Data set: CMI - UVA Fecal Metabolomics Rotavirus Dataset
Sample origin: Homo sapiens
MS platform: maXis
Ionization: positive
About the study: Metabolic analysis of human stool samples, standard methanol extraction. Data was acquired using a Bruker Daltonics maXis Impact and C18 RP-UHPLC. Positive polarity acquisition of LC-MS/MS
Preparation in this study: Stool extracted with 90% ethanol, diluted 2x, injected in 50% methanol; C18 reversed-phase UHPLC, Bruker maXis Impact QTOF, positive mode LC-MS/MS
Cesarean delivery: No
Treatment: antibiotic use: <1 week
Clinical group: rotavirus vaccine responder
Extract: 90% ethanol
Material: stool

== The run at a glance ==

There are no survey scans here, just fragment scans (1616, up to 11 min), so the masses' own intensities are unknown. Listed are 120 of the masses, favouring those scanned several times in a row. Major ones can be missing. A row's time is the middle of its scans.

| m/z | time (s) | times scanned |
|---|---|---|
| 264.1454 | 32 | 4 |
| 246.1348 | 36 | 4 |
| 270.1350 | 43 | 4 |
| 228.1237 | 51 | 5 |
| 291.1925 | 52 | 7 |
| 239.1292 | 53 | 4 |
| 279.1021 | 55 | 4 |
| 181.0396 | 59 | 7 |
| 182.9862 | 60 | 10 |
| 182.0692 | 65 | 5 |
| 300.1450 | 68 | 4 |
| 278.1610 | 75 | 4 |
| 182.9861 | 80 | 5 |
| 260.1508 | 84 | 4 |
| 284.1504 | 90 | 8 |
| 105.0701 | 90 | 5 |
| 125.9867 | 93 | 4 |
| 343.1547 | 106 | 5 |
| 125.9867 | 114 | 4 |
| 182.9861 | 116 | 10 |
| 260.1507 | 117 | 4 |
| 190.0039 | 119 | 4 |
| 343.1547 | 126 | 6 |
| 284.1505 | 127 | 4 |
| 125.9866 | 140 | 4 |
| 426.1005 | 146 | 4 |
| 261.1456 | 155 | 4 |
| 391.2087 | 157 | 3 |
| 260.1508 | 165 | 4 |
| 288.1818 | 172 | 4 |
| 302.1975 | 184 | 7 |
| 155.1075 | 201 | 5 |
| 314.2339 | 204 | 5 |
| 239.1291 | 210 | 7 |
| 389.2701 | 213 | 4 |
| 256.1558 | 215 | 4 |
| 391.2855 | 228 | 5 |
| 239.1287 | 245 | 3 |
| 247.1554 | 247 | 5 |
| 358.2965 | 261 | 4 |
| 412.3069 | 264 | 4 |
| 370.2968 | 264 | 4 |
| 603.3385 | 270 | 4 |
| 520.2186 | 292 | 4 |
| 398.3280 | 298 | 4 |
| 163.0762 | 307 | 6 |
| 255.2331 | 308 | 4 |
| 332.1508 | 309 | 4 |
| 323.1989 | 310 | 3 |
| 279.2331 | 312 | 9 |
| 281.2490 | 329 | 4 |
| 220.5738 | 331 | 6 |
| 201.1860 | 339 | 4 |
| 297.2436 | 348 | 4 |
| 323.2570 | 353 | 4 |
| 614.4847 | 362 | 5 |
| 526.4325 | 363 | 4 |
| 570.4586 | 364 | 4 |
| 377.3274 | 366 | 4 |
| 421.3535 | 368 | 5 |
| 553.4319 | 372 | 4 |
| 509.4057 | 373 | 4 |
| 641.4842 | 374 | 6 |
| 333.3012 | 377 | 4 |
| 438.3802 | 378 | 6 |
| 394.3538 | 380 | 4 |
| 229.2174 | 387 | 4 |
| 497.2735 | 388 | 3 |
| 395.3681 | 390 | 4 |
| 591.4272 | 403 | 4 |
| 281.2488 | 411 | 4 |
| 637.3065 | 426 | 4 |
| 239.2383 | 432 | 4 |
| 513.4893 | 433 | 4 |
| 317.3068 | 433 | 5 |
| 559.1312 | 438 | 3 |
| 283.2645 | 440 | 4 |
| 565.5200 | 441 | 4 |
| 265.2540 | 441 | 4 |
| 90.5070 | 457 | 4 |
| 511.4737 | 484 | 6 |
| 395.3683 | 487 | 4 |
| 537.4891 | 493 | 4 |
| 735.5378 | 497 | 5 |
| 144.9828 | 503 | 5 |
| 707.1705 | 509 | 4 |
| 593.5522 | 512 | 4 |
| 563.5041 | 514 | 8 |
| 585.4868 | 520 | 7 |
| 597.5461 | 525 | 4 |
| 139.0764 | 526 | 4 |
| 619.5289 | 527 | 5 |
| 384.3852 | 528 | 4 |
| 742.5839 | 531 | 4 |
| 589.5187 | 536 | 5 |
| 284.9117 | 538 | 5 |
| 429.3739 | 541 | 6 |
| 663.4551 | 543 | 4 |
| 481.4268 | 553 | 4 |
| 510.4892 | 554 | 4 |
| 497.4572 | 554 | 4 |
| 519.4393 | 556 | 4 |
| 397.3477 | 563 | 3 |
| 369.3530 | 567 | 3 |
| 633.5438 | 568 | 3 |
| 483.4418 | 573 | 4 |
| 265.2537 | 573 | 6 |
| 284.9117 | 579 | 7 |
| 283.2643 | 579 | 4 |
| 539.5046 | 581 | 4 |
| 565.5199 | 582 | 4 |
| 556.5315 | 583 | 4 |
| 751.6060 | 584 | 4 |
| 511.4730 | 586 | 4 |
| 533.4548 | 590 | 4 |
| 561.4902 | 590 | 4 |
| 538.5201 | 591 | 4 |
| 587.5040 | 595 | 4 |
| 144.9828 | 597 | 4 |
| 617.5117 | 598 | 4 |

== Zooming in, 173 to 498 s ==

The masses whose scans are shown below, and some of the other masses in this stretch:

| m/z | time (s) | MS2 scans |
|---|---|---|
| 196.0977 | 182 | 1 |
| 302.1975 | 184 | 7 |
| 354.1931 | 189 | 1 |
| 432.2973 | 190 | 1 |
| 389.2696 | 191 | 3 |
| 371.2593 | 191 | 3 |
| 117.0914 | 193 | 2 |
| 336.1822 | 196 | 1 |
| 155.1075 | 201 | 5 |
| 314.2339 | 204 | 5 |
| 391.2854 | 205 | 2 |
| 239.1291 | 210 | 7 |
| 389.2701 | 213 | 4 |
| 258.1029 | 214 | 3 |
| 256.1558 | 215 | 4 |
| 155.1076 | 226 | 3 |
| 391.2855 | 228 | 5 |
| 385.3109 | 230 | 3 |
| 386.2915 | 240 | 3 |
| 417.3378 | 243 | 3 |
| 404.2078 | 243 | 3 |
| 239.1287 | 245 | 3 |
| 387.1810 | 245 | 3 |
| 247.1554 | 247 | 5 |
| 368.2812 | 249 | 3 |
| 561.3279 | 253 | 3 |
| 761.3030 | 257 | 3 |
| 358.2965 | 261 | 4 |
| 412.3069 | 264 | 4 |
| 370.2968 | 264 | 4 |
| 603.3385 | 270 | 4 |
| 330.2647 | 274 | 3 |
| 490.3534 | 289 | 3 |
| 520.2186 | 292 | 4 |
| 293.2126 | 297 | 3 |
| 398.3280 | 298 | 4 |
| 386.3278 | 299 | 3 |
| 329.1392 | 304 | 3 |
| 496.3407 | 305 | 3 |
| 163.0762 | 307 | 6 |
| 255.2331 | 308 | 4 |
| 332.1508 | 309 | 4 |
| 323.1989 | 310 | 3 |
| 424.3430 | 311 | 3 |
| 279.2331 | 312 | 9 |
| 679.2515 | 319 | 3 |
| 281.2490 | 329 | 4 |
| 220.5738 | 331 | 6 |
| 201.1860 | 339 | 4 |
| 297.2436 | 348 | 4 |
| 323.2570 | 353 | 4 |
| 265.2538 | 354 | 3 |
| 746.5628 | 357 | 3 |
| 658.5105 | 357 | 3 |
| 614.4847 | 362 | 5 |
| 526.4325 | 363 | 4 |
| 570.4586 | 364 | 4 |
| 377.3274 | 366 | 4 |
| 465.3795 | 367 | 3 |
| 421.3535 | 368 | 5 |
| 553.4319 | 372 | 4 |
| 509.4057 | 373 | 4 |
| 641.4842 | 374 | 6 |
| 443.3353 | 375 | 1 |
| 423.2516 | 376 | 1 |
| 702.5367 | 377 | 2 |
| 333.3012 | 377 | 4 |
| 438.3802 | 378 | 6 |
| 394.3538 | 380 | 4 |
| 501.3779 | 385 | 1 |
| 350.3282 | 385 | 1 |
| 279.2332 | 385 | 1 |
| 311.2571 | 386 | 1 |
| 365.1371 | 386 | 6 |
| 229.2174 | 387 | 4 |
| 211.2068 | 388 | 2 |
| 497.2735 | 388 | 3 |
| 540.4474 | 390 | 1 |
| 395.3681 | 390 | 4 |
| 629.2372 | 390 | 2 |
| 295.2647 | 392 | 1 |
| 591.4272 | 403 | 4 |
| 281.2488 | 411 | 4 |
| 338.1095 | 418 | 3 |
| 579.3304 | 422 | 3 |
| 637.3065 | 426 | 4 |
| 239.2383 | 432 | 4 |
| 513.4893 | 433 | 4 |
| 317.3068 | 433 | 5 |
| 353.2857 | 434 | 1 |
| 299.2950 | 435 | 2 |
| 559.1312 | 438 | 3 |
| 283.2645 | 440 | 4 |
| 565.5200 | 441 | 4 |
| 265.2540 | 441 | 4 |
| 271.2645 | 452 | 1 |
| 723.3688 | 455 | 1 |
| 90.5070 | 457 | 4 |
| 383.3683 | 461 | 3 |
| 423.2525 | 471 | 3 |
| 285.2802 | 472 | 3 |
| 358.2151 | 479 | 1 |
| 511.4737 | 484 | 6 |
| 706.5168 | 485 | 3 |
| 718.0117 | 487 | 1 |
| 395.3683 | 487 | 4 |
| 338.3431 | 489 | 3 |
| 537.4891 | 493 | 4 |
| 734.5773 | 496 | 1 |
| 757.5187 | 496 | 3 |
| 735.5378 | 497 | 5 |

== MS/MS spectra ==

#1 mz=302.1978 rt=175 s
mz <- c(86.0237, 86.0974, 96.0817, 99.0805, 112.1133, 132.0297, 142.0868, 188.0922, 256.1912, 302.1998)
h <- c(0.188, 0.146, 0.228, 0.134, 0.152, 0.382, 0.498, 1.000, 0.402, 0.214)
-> Ion C15H28NO5+, likely [M+H]+ of C15H27NO5; structure open. Confidence 0.95. Class: Carboxylic acids and derivatives.
Peaks: m/z 86.0237 C3H4NO2+; m/z 86.0974 C5H12N+; m/z 96.0817 C6H10N+; m/z 99.0805 C6H11O+; m/z 112.1133 C7H14N+; m/z 132.0297 C4H6NO4+; m/z 142.0868 C7H12NO2+; m/z 188.0922 C8H14NO4+; m/z 256.1912 C14H26NO3+; m/z 302.1998 precursor

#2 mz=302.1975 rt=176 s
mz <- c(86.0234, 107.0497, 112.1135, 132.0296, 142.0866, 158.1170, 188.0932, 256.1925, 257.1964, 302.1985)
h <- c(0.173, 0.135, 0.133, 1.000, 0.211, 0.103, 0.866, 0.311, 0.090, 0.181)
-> Ion C15H28NO5+, likely [M+H]+ of C15H27NO5; structure open. Confidence 0.94. Class: Carboxylic acids and derivatives.
Peaks: m/z 86.0234 C3H4NO2+; m/z 107.0497 C7H7O+; m/z 112.1135 C7H14N+; m/z 132.0296 C4H6NO4+; m/z 142.0866 C7H12NO2+; m/z 188.0932 C8H14NO4+; m/z 256.1925 C14H26NO3+; m/z 302.1985 precursor

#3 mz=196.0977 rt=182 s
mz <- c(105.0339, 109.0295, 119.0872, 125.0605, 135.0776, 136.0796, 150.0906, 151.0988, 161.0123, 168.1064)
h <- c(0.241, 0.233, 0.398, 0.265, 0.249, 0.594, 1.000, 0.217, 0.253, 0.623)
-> Ion C10H14NO3+, likely [M+H]+ of C10H13NO3; structure open. Some main peaks are unassigned, so the spectrum may be mixed.

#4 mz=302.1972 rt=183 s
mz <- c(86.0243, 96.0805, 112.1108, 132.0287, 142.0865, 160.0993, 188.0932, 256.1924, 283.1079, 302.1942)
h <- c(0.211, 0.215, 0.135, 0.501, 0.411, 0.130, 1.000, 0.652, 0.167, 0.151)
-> Ion C15H28NO5+, likely [M+H]+ of C15H27NO5; structure open. Confidence 0.93. Class: Carboxylic acids and derivatives.
Peaks: m/z 86.0243 C3H4NO2+; m/z 96.0805 C6H10N+; m/z 132.0287 C4H6NO4+; m/z 142.0865 C7H12NO2+; m/z 188.0932 C8H14NO4+; m/z 256.1924 C14H26NO3+; m/z 302.1942 precursor

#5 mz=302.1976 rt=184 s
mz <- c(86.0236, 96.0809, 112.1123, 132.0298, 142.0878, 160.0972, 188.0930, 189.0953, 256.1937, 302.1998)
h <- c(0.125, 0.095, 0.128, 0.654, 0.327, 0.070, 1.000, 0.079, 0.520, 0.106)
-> Ion C15H28NO5+, likely [M+H]+ of C15H27NO5; structure open. Confidence 0.97. Class: Carboxylic acids and derivatives.
Peaks: m/z 86.0236 C3H4NO2+; m/z 96.0809 C6H10N+; m/z 112.1123 C7H14N+; m/z 132.0298 C4H6NO4+; m/z 142.0878 C7H12NO2+; m/z 160.0972 C7H14NO3+; m/z 188.0930 C8H14NO4+; m/z 302.1998 precursor

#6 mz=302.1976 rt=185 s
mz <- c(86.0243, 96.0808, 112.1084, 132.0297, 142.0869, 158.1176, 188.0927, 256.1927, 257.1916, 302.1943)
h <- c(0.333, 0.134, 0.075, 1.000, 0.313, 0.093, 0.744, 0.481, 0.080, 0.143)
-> Ion C15H28NO5+, likely [M+H]+ of C15H27NO5; structure open. Confidence 0.96. Class: Carboxylic acids and derivatives.
Peaks: m/z 86.0243 C3H4NO2+; m/z 96.0808 C6H10N+; m/z 132.0297 C4H6NO4+; m/z 142.0869 C7H12NO2+; m/z 158.1176 C8H16NO2+; m/z 188.0927 C8H14NO4+; m/z 256.1927 C14H26NO3+; m/z 302.1943 precursor

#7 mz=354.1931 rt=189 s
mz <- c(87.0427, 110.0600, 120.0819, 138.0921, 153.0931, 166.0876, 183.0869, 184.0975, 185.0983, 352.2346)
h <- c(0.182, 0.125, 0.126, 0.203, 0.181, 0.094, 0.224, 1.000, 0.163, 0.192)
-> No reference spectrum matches. Formula: undetermined. Low-mass fragments fit 138.0921 C8H12NO+, 120.0819 C8H10N+.

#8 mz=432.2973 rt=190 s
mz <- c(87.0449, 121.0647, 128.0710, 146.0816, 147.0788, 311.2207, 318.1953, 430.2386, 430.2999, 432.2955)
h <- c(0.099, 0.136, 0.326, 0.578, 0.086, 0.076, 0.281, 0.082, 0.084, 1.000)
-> Tentative composition C22H42NO7+. Confidence 0.55.
Peaks: m/z 87.0449 C4H7O2+; m/z 121.0647 C8H9O+; m/z 128.0710 C6H10NO2+; m/z 146.0816 C6H12NO3+; m/z 432.2955 precursor

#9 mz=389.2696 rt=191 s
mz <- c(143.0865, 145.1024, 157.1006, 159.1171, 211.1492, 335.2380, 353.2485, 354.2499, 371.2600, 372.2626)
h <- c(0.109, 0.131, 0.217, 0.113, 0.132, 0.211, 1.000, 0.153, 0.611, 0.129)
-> The ion is C24H37O4+. Confidence 1.00. Class: Steroids and steroid derivatives.
Peaks: m/z 143.0865 C11H11+; m/z 145.1024 C11H13+; m/z 159.1171 C12H15+; m/z 211.1492 C16H19+; m/z 335.2380 C24H31O+; m/z 353.2485 C24H33O2+; m/z 371.2600 C24H35O3+

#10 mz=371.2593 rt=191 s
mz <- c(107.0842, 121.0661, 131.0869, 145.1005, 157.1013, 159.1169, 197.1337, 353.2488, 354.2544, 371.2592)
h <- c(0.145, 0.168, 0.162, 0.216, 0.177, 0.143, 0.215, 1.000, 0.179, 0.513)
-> Level 3: related to the [M+H-2H2O]+ ion of 3a,4b,7a-trihydroxy-5b-cholanoic acid, CC(CCC(=O)O)C1CCC2C3C(O)CC4C(O)C(O)CCC4(C)C3CCC12C, with -H2 (-2.0157 Da). (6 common, 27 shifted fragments) Ion formula C24H35O3+. The formula is firmer than the structure.
Peaks: m/z 131.0869 C10H11+; m/z 157.1013 C12H13+; m/z 159.1169 C12H15+; m/z 197.1337 C15H17+; m/z 353.2488 C24H33O2+; m/z 371.2592 precursor

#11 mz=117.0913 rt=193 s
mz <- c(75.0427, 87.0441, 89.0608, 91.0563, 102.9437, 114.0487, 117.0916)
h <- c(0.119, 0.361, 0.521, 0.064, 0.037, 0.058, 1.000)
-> Ion C6H13O2+, likely [M+H]+ of C6H12O2; structure open. Confidence 0.96. Class: Fatty Acyls.
Peaks: m/z 87.0441 C4H7O2+; m/z 89.0608 C4H9O2+; m/z 117.0916 precursor
Chance of each structure for C6H12O2 [M+H]+: hexanoate, CCCCCC(=O)O, p=37%; 4-Methylvaleric acid, CC(C)CCC(=O)O, p=7%; 2-Methylvaleric Acid, CCCC(C)C(=O)O, p=4%; 2,2-dimethylbutyric acid, CCC(C)(C)C(=O)O, p=3%; 2-ethylbutyric acid, CCC(CC)C(=O)O, p=3%; none of these, p=46%

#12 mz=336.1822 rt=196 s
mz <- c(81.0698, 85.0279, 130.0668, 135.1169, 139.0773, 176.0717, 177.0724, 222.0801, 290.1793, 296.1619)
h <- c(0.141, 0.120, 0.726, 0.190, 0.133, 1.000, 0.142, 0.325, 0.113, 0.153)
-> Tentative composition C18H26NO5+. Confidence 0.80.
Peaks: m/z 81.0698 C6H9+; m/z 85.0279 C4H5O2+; m/z 135.1169 C10H15+; m/z 176.0717 C10H10NO2+; m/z 296.1619 C16H24O5+•

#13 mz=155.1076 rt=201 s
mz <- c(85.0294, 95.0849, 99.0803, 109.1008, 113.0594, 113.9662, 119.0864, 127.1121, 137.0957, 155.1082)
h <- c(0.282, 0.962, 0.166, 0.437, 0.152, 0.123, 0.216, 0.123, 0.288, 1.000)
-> The ion is C9H15O2+. Confidence 1.00.
Peaks: m/z 85.0294 C4H5O2+; m/z 95.0849 C7H11+; m/z 99.0803 C6H11O+; m/z 109.1008 C8H13+; m/z 113.0594 C6H9O2+; m/z 119.0864 C9H11+; m/z 127.1121 C8H15O+; m/z 137.0957 C9H13O+; m/z 155.1082 precursor

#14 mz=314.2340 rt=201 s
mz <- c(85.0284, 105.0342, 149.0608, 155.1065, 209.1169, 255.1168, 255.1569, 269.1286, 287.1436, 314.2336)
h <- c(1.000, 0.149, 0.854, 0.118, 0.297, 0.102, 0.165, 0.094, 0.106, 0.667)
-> The ion is C17H32NO4+. Confidence 0.99. Class: Fatty Acyls.
Peaks: m/z 85.0284 C4H5O2+; m/z 105.0342 C7H5O+; m/z 149.0608 C9H9O2+; m/z 155.1065 C9H15O2+; m/z 314.2336 precursor

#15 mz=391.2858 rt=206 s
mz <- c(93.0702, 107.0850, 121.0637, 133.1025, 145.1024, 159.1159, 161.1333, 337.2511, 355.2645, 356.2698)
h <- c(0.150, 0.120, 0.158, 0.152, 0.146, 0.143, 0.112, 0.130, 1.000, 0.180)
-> The ion is C24H39O4+. Confidence 0.99. Class: Steroids and steroid derivatives.
Peaks: m/z 93.0702 C7H9+; m/z 107.0850 C8H11+; m/z 133.1025 C10H13+; m/z 145.1024 C11H13+; m/z 161.1333 C12H17+; m/z 355.2645 C24H35O2+

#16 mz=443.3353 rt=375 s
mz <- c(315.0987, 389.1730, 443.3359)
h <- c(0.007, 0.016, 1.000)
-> Tentative composition C23H48NaO6+. Another ion of the same compound would help confirm this.

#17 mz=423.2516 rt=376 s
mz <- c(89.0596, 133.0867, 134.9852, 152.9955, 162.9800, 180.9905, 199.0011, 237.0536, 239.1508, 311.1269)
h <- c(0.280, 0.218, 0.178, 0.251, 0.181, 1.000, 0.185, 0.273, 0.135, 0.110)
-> [M+H]+ of C20H39O7P, probably dibutyl 2-dibutoxyphosphorylbutanedioate, CCCCOC(=O)CC(C(=O)OCCCC)P(=O)(OCCCC)OCCCC. Confidence 0.74.
Peaks: m/z 89.0596 C4H9O2+; m/z 133.0867 C6H13O3+; m/z 134.9852 C3H4O4P+; m/z 152.9955 C3H6O5P+; m/z 162.9800 C4H4O5P+; m/z 180.9905 C4H6O6P+; m/z 199.0011 C4H8O7P+; m/z 237.0536 C8H14O6P+; m/z 311.1269 C12H24O7P+
Chance of each structure for C20H39O7P [M+H]+: dibutyl 2-dibutoxyphosphorylbutanedioate, CCCCOC(=O)CC(C(=O)OCCCC)P(=O)(OCCCC)OCCCC, p=74%; none of these, p=26%

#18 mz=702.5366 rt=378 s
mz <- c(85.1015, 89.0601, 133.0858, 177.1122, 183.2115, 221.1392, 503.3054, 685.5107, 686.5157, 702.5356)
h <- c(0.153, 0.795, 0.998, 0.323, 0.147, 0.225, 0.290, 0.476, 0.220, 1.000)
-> [M+NH4]+ of C35H72O12; a weak lead is CCCCCCCCCCCCCOCCOCCOCCOCCOCCOCCOCCOCCOCCOCCOCCO or something close to it. Confidence 0.51. Class: Organooxygen compounds.
Peaks: m/z 85.1015 C6H13+; m/z 89.0601 C4H9O2+; m/z 133.0858 C6H13O3+; m/z 177.1122 C8H17O4+; m/z 183.2115 C13H27+; m/z 221.1392 C10H21O5+; m/z 503.3054 C22H47O12+; m/z 685.5107 C35H73O12+; m/z 702.5356 precursor
Chance of each structure for C35H72O12 [M+NH4]+: CCCCCCCCCCCCCOCCOCCOCCOCCOCCOCCOCCOCCOCCOCCOCCO, p=41%; CC(C)CCCCCCCCCCOCCOCCOCCOCCOCCOCCOCCOCCOCCOCCOCCO, p=7%; none of these, p=52%

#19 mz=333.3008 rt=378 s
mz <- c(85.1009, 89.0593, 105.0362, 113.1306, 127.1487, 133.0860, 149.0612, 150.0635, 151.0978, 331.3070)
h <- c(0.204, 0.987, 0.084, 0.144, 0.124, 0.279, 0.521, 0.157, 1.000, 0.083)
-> [M+H]+ of C19H40O4; a weak lead is 2-[2-(2-tridecoxyethoxy)ethoxy]ethanol, CCCCCCCCCCCCCOCCOCCOCCO or something close to it. Confidence 0.51.
Peaks: m/z 85.1009 C6H13+; m/z 127.1487 C9H19+; m/z 151.0978 C6H15O4+
Chance of each structure for C19H40O4 [M+H]+: 2-[2-(2-tridecoxyethoxy)ethoxy]ethanol, CCCCCCCCCCCCCOCCOCCOCCO, p=41%; none of these, p=59%

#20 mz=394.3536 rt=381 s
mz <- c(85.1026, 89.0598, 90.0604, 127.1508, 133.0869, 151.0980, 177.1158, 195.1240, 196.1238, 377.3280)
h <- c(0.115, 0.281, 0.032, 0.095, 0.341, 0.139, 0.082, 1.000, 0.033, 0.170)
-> Ion C21H48NO5+, likely [M+NH4]+ of C21H44O5; structure open. Confidence 0.90. Class: Organooxygen compounds. A better scan would help confirm this.
Peaks: m/z 85.1026 C6H13+; m/z 151.0980 C6H15O4+; m/z 195.1240 C8H19O5+; m/z 377.3280 C21H45O5+
Chance of each structure for C21H44O5 [M+NH4]+: 2-[2-[2-(2-tridecoxyethoxy)ethoxy]ethoxy]ethanol, CCCCCCCCCCCCCOCCOCCOCCOCCO, p=12%; 2-[2-[2-(2-tridecan-7-yloxyethoxy)ethoxy]ethoxy]ethanol, CCCCCCC(CCCCCC)OCCOCCOCCOCCO, p=6%; CCCCCCCCCCCC(C)OCCOCCOCCOCCO (in silico), p=4%; none of these, p=78%

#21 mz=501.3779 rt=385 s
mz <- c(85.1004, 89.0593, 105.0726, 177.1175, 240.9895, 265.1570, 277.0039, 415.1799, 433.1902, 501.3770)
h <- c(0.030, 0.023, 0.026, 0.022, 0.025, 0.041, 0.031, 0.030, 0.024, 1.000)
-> Tentative composition C26H54NaO7+.

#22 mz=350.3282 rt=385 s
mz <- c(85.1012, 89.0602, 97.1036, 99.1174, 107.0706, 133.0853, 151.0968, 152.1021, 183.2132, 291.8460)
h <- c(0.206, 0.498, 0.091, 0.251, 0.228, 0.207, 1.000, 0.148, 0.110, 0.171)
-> Ion C19H44NO4+, likely [M+NH4]+ of C19H40O4; structure open. Confidence 0.74. Class: Organooxygen compounds.
Peaks: m/z 85.1012 C6H13+; m/z 99.1174 C7H15+; m/z 107.0706 C4H11O3+; m/z 151.0968 C6H15O4+
Chance of each structure for C19H40O4 [M+NH4]+: 2-[2-(2-tridecoxyethoxy)ethoxy]ethanol, CCCCCCCCCCCCCOCCOCCOCCO, p=43%; none of these, p=57%

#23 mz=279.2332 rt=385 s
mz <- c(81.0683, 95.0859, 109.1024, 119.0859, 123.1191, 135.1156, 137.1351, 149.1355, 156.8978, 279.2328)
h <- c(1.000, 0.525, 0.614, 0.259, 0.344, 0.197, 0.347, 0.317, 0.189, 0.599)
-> The ion is C18H31O2+. Some main peaks are unassigned, so the spectrum may be mixed.

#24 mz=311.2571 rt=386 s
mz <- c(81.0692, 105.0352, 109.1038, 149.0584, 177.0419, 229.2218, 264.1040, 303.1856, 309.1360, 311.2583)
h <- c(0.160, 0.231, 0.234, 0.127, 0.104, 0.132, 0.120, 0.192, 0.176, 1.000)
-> Tentative composition C17H36NaO3+. Another ion of the same compound would help confirm this.

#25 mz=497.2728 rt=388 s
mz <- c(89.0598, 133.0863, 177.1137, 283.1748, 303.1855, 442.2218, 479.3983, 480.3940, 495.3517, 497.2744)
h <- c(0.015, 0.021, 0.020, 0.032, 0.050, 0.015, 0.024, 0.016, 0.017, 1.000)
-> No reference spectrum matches. Formula: undetermined. Low-mass fragments fit 89.0598 C4H9O2+. Often a marker: 89.0598 (polyethylene glycol unit); isomers are possible.

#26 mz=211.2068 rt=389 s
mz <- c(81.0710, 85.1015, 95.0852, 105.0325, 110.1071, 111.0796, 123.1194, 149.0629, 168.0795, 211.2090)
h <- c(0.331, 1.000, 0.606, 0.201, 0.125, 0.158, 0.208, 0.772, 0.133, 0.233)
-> The ion is C14H27O+. A better scan would help confirm this.

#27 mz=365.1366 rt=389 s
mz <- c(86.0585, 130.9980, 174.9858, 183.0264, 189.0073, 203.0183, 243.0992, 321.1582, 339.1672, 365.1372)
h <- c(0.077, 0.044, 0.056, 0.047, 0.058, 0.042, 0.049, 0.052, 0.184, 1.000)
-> Tentative composition C20H22NaO5+. A better scan would help confirm this.

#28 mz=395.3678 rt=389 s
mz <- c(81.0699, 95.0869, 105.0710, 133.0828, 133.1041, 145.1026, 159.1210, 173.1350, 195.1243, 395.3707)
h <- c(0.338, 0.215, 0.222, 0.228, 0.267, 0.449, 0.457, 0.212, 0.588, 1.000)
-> The ion is C29H47+. A better scan would help confirm this.

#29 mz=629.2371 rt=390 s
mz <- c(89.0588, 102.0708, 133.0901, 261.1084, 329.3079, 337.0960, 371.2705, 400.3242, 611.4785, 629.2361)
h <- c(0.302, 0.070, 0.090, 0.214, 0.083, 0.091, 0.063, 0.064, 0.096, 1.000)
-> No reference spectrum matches. Formula: undetermined.

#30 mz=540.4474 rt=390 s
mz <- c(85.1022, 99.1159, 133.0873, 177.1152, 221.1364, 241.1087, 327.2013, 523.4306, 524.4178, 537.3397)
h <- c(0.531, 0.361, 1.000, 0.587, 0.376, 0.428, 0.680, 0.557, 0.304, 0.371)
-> Tentative composition C28H62NO8+.

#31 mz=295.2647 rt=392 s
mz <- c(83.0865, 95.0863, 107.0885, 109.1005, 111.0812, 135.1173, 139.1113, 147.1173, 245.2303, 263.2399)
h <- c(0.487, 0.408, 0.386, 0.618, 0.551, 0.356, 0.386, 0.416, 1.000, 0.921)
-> The ion is C19H35O2+. Some main peaks are unassigned, so the spectrum may be mixed.

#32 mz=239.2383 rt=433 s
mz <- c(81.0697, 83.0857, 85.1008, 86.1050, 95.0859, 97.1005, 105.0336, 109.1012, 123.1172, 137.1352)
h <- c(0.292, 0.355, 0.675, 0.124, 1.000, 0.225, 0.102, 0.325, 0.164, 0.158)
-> The ion is C16H31O+. Confidence 1.00. Class: Fatty Acyls. Possibly formed in the source.
Peaks: m/z 81.0697 C6H9+; m/z 83.0857 C6H11+; m/z 85.1008 C6H13+; m/z 95.0859 C7H11+; m/z 97.1005 C7H13+; m/z 109.1012 C8H13+; m/z 123.1172 C9H15+

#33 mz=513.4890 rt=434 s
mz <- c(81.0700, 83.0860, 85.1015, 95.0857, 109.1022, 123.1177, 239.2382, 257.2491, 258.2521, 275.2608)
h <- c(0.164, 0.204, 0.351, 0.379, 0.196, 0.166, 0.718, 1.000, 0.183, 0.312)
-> The ion is C32H65O4+. Confidence 1.00. Class: Fatty Acyls.
Peaks: m/z 81.0700 C6H9+; m/z 83.0860 C6H11+; m/z 85.1015 C6H13+; m/z 95.0857 C7H11+; m/z 109.1022 C8H13+; m/z 123.1177 C9H15+; m/z 239.2382 C16H31O+; m/z 257.2491 C16H33O2+; m/z 275.2608 C16H35O3+

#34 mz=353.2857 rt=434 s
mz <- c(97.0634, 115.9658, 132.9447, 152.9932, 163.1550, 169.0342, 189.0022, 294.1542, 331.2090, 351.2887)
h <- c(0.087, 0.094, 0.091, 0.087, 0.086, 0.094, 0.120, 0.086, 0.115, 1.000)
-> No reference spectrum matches. Formula: undetermined. Low-mass fragments fit 163.1550 C6H19N4O+.

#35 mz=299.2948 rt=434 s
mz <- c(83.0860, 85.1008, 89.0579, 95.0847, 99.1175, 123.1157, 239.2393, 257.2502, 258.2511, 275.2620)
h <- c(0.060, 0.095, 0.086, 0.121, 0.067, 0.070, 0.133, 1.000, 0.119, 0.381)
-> Ion C19H39O2+, likely [M+H]+ of C19H38O2; structure open. Confidence 0.91. Class: Fatty Acyls.
Peaks: m/z 83.0860 C6H11+; m/z 85.1008 C6H13+; m/z 99.1175 C7H15+; m/z 239.2393 C16H31O+; m/z 257.2502 C16H33O2+
Chance of each structure for C19H38O2 [M+H]+: Isopropyl palmitate, CCCCCCCCCCCCCCCC(=O)OC(C)C, p=52%; Propyl palmitate, CCCCCCCCCCCCCCCC(=O)OCCC, p=5%; none of these, p=43%

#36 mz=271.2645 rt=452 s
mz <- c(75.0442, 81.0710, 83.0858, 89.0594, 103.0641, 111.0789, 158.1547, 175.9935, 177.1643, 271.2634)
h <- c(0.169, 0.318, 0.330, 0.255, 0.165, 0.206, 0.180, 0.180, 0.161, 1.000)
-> Ion C17H35O2+, likely [M+H]+ of C17H34O2; structure open.

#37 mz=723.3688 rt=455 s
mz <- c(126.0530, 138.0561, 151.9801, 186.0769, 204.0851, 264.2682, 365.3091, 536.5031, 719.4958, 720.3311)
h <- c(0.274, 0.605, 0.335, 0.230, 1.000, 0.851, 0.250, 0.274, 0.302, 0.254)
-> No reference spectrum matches. Formula: undetermined. Low-mass fragments fit 138.0561 C7H8NO2+.

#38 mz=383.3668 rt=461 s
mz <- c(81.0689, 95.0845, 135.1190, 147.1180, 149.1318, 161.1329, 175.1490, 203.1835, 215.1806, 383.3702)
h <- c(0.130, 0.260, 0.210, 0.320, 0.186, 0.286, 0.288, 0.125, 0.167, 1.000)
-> Tentative composition C28H47+. A better scan would help confirm this.

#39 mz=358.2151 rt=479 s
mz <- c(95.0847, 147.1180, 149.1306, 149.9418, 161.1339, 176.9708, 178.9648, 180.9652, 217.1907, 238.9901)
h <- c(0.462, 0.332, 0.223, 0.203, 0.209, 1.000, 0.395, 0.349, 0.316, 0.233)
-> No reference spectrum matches. Formula: undetermined. Low-mass fragments fit 161.1339 C12H17+, 147.1180 C11H15+.

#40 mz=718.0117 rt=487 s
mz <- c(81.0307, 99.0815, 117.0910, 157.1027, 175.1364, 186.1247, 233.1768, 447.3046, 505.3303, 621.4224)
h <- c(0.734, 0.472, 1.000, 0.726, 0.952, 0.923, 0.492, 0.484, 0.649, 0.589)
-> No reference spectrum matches. Formula: undetermined. Low-mass fragments fit 157.1027 C12H13+, 99.0815 C6H11O+.

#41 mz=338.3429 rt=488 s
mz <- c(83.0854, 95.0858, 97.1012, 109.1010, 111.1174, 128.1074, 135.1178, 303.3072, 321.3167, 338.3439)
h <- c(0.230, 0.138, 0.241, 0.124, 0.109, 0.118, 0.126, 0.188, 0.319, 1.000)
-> Lipid FA 22:1 amide (C22H43NO, [M+H]+), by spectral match. Compound class: fatty acid amide.
Peaks: m/z 83.0854 C6H11+; m/z 95.0858 C7H11+; m/z 97.1012 C7H13+; m/z 109.1010 C8H13+; m/z 111.1174 C8H15+; m/z 128.1074 C7H14NO+; m/z 135.1178 C10H15+; m/z 303.3072 C22H39+; m/z 321.3167 C22H41O+; m/z 338.3439 precursor

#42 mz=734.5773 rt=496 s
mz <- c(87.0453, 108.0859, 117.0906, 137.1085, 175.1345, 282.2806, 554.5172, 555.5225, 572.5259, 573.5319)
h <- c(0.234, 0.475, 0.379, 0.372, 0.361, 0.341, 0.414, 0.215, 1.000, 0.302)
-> Ion C40H80NO10+, likely [M+H]+ of C40H79NO10; structure open. Confidence 0.94.
Peaks: m/z 87.0453 C4H7O2+; m/z 117.0906 C6H13O2+; m/z 175.1345 C9H19O3+; m/z 282.2806 C18H36NO+; m/z 554.5172 C34H68NO4+; m/z 572.5259 C34H70NO5+

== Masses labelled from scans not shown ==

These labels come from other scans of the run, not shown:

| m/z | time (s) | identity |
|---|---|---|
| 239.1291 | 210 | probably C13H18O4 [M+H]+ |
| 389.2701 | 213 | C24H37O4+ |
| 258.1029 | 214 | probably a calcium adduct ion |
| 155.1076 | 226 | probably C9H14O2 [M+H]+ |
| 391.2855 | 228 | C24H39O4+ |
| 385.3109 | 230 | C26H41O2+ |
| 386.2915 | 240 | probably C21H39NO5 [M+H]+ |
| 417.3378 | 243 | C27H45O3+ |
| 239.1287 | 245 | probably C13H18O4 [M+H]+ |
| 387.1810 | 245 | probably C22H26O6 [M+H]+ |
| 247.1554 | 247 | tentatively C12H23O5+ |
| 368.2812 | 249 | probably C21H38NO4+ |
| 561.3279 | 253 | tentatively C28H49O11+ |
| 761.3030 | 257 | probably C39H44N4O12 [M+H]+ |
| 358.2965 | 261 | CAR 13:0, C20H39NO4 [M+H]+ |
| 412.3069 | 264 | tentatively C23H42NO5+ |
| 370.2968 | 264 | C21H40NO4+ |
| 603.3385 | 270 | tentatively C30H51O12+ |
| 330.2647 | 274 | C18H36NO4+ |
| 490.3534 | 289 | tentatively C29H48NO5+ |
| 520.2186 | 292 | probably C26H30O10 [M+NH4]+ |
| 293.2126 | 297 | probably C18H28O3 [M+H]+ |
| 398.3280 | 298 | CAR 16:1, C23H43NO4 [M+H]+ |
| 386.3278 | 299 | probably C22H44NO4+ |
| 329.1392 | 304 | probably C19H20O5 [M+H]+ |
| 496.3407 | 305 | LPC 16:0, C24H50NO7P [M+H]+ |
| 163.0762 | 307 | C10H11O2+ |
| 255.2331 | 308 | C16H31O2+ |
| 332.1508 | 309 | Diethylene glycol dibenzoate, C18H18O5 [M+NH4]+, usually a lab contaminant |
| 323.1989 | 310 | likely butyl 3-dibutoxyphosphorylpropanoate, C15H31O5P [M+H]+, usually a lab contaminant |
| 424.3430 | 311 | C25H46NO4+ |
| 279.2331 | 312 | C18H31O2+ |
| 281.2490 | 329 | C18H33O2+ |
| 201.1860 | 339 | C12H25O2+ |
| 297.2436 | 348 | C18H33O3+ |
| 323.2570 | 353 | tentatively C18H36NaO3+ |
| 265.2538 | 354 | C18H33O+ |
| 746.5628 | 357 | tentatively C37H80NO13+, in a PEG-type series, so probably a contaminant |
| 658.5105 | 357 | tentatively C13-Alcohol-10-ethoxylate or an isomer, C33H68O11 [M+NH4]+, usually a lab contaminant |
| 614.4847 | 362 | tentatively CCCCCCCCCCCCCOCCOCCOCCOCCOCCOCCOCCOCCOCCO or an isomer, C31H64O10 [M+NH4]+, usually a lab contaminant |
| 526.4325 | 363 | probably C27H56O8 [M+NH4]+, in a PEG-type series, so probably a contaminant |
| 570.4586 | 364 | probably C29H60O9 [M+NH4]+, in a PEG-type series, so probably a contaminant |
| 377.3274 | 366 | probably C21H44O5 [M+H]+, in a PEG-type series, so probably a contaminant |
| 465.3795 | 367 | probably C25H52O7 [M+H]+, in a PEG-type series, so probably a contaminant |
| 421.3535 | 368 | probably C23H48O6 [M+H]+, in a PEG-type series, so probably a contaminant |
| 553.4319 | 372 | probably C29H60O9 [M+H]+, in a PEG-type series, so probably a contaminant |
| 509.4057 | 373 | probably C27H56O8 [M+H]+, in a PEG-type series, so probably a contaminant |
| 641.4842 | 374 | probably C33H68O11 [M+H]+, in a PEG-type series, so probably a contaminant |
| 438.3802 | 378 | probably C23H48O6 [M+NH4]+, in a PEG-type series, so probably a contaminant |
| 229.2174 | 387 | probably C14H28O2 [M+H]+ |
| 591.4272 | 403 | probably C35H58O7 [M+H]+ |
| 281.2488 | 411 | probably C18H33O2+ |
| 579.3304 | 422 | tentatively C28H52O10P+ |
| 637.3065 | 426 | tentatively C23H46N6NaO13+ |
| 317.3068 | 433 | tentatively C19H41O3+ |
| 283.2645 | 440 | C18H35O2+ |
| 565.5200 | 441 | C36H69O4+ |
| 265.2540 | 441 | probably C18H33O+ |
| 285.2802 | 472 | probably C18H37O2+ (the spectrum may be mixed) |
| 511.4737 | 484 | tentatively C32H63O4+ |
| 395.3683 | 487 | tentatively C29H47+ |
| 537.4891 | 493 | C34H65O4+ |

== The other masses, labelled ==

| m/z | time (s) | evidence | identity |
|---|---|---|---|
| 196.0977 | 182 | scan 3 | probably C10H13NO3 [M+H]+ (the spectrum may be mixed) |
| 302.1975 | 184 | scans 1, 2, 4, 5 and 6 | probably C15H27NO5 [M+H]+ |
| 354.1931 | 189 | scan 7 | unassigned |
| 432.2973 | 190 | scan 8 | tentatively C22H42NO7+ |
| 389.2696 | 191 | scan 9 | C24H37O4+ |
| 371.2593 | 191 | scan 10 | C24H35O3+ |
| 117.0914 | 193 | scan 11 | probably C6H12O2 [M+H]+ |
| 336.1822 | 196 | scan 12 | tentatively C18H26NO5+ |
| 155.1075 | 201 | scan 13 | C9H15O2+ |
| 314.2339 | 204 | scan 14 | C17H32NO4+ |
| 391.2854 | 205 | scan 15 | C24H39O4+ |
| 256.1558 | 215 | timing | probably [M+NH4]+ of the molecule that gives 239.1291 (C13H18O4) |
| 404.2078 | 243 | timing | probably [M+NH4]+ of the molecule that gives 387.1810 (C22H26O6) |
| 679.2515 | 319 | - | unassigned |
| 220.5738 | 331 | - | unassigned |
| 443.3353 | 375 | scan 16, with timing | probably [M+Na]+ of the molecule that gives 438.3802 (C23H48O6), in a PEG-type series, so probably a contaminant |
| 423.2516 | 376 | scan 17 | likely dibutyl 2-dibutoxyphosphorylbutanedioate, C20H39O7P [M+H]+, usually a lab contaminant |
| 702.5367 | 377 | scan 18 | tentatively CCCCCCCCCCCCCOCCOCCOCCOCCOCCOCCOCCOCCOCCOCCOCCO or an isomer, C35H72O12 [M+NH4]+, usually a lab contaminant |
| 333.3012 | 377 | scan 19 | tentatively 2-[2-(2-tridecoxyethoxy)ethoxy]ethanol or an isomer, C19H40O4 [M+H]+, usually a lab contaminant |
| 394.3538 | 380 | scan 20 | probably C21H44O5 [M+NH4]+, in a PEG-type series, so probably a contaminant |
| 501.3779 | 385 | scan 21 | tentatively C26H54NaO7+ |
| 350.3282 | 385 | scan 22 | probably C19H40O4 [M+NH4]+, in a PEG-type series, so probably a contaminant |
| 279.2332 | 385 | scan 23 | probably C18H31O2+ (the spectrum may be mixed) |
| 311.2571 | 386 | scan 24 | tentatively C17H36NaO3+ |
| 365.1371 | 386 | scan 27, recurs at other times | tentatively C20H22NaO5+ (perhaps background, or a peak's tail) |
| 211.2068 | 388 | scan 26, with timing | probably [M+H-H2O]+ of the molecule that gives 229.2174 (C14H28O2) |
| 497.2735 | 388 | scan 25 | unassigned |
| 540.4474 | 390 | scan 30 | tentatively C28H62NO8+ |
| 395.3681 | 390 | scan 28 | probably C29H47+ |
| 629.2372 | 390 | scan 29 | unassigned |
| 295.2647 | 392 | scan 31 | probably C19H35O2+ (the spectrum may be mixed) |
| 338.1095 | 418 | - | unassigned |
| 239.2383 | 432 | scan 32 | C16H31O+ |
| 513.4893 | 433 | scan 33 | C32H65O4+ |
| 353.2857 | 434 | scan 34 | unassigned |
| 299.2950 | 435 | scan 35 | probably C19H38O2 [M+H]+ |
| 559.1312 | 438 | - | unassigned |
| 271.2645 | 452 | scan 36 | probably C17H34O2 [M+H]+ |
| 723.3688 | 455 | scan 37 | unassigned |
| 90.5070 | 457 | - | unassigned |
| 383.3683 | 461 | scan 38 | tentatively C28H47+ |
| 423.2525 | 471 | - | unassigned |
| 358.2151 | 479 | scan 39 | unassigned |
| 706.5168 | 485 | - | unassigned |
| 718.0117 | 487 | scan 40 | unassigned |
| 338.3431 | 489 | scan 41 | putatively FA 22:1 amide, C22H43NO [M+H]+, usually a lab contaminant |
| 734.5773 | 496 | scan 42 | probably C40H79NO10 [M+H]+ |
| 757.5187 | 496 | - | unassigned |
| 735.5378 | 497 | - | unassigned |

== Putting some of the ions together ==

- At 210 s, 2 masses probably come from one molecule, C13H18O4: 239.1291 [M+H]+ and 256.1558 [M+NH4]+.
- At 245 s, 2 masses probably come from one molecule, C22H26O6: 387.1810 [M+H]+ and 404.2078 [M+NH4]+.
- At 378 s, 2 masses probably come from one molecule, C23H48O6, in a PEG-type series, so probably a contaminant: 438.3802 [M+NH4]+ and 443.3353 [M+Na]+.
- At 387 s, 2 masses probably come from one molecule, C14H28O2: 229.2174 [M+H]+ and 211.2068 [M+H-H2O]+.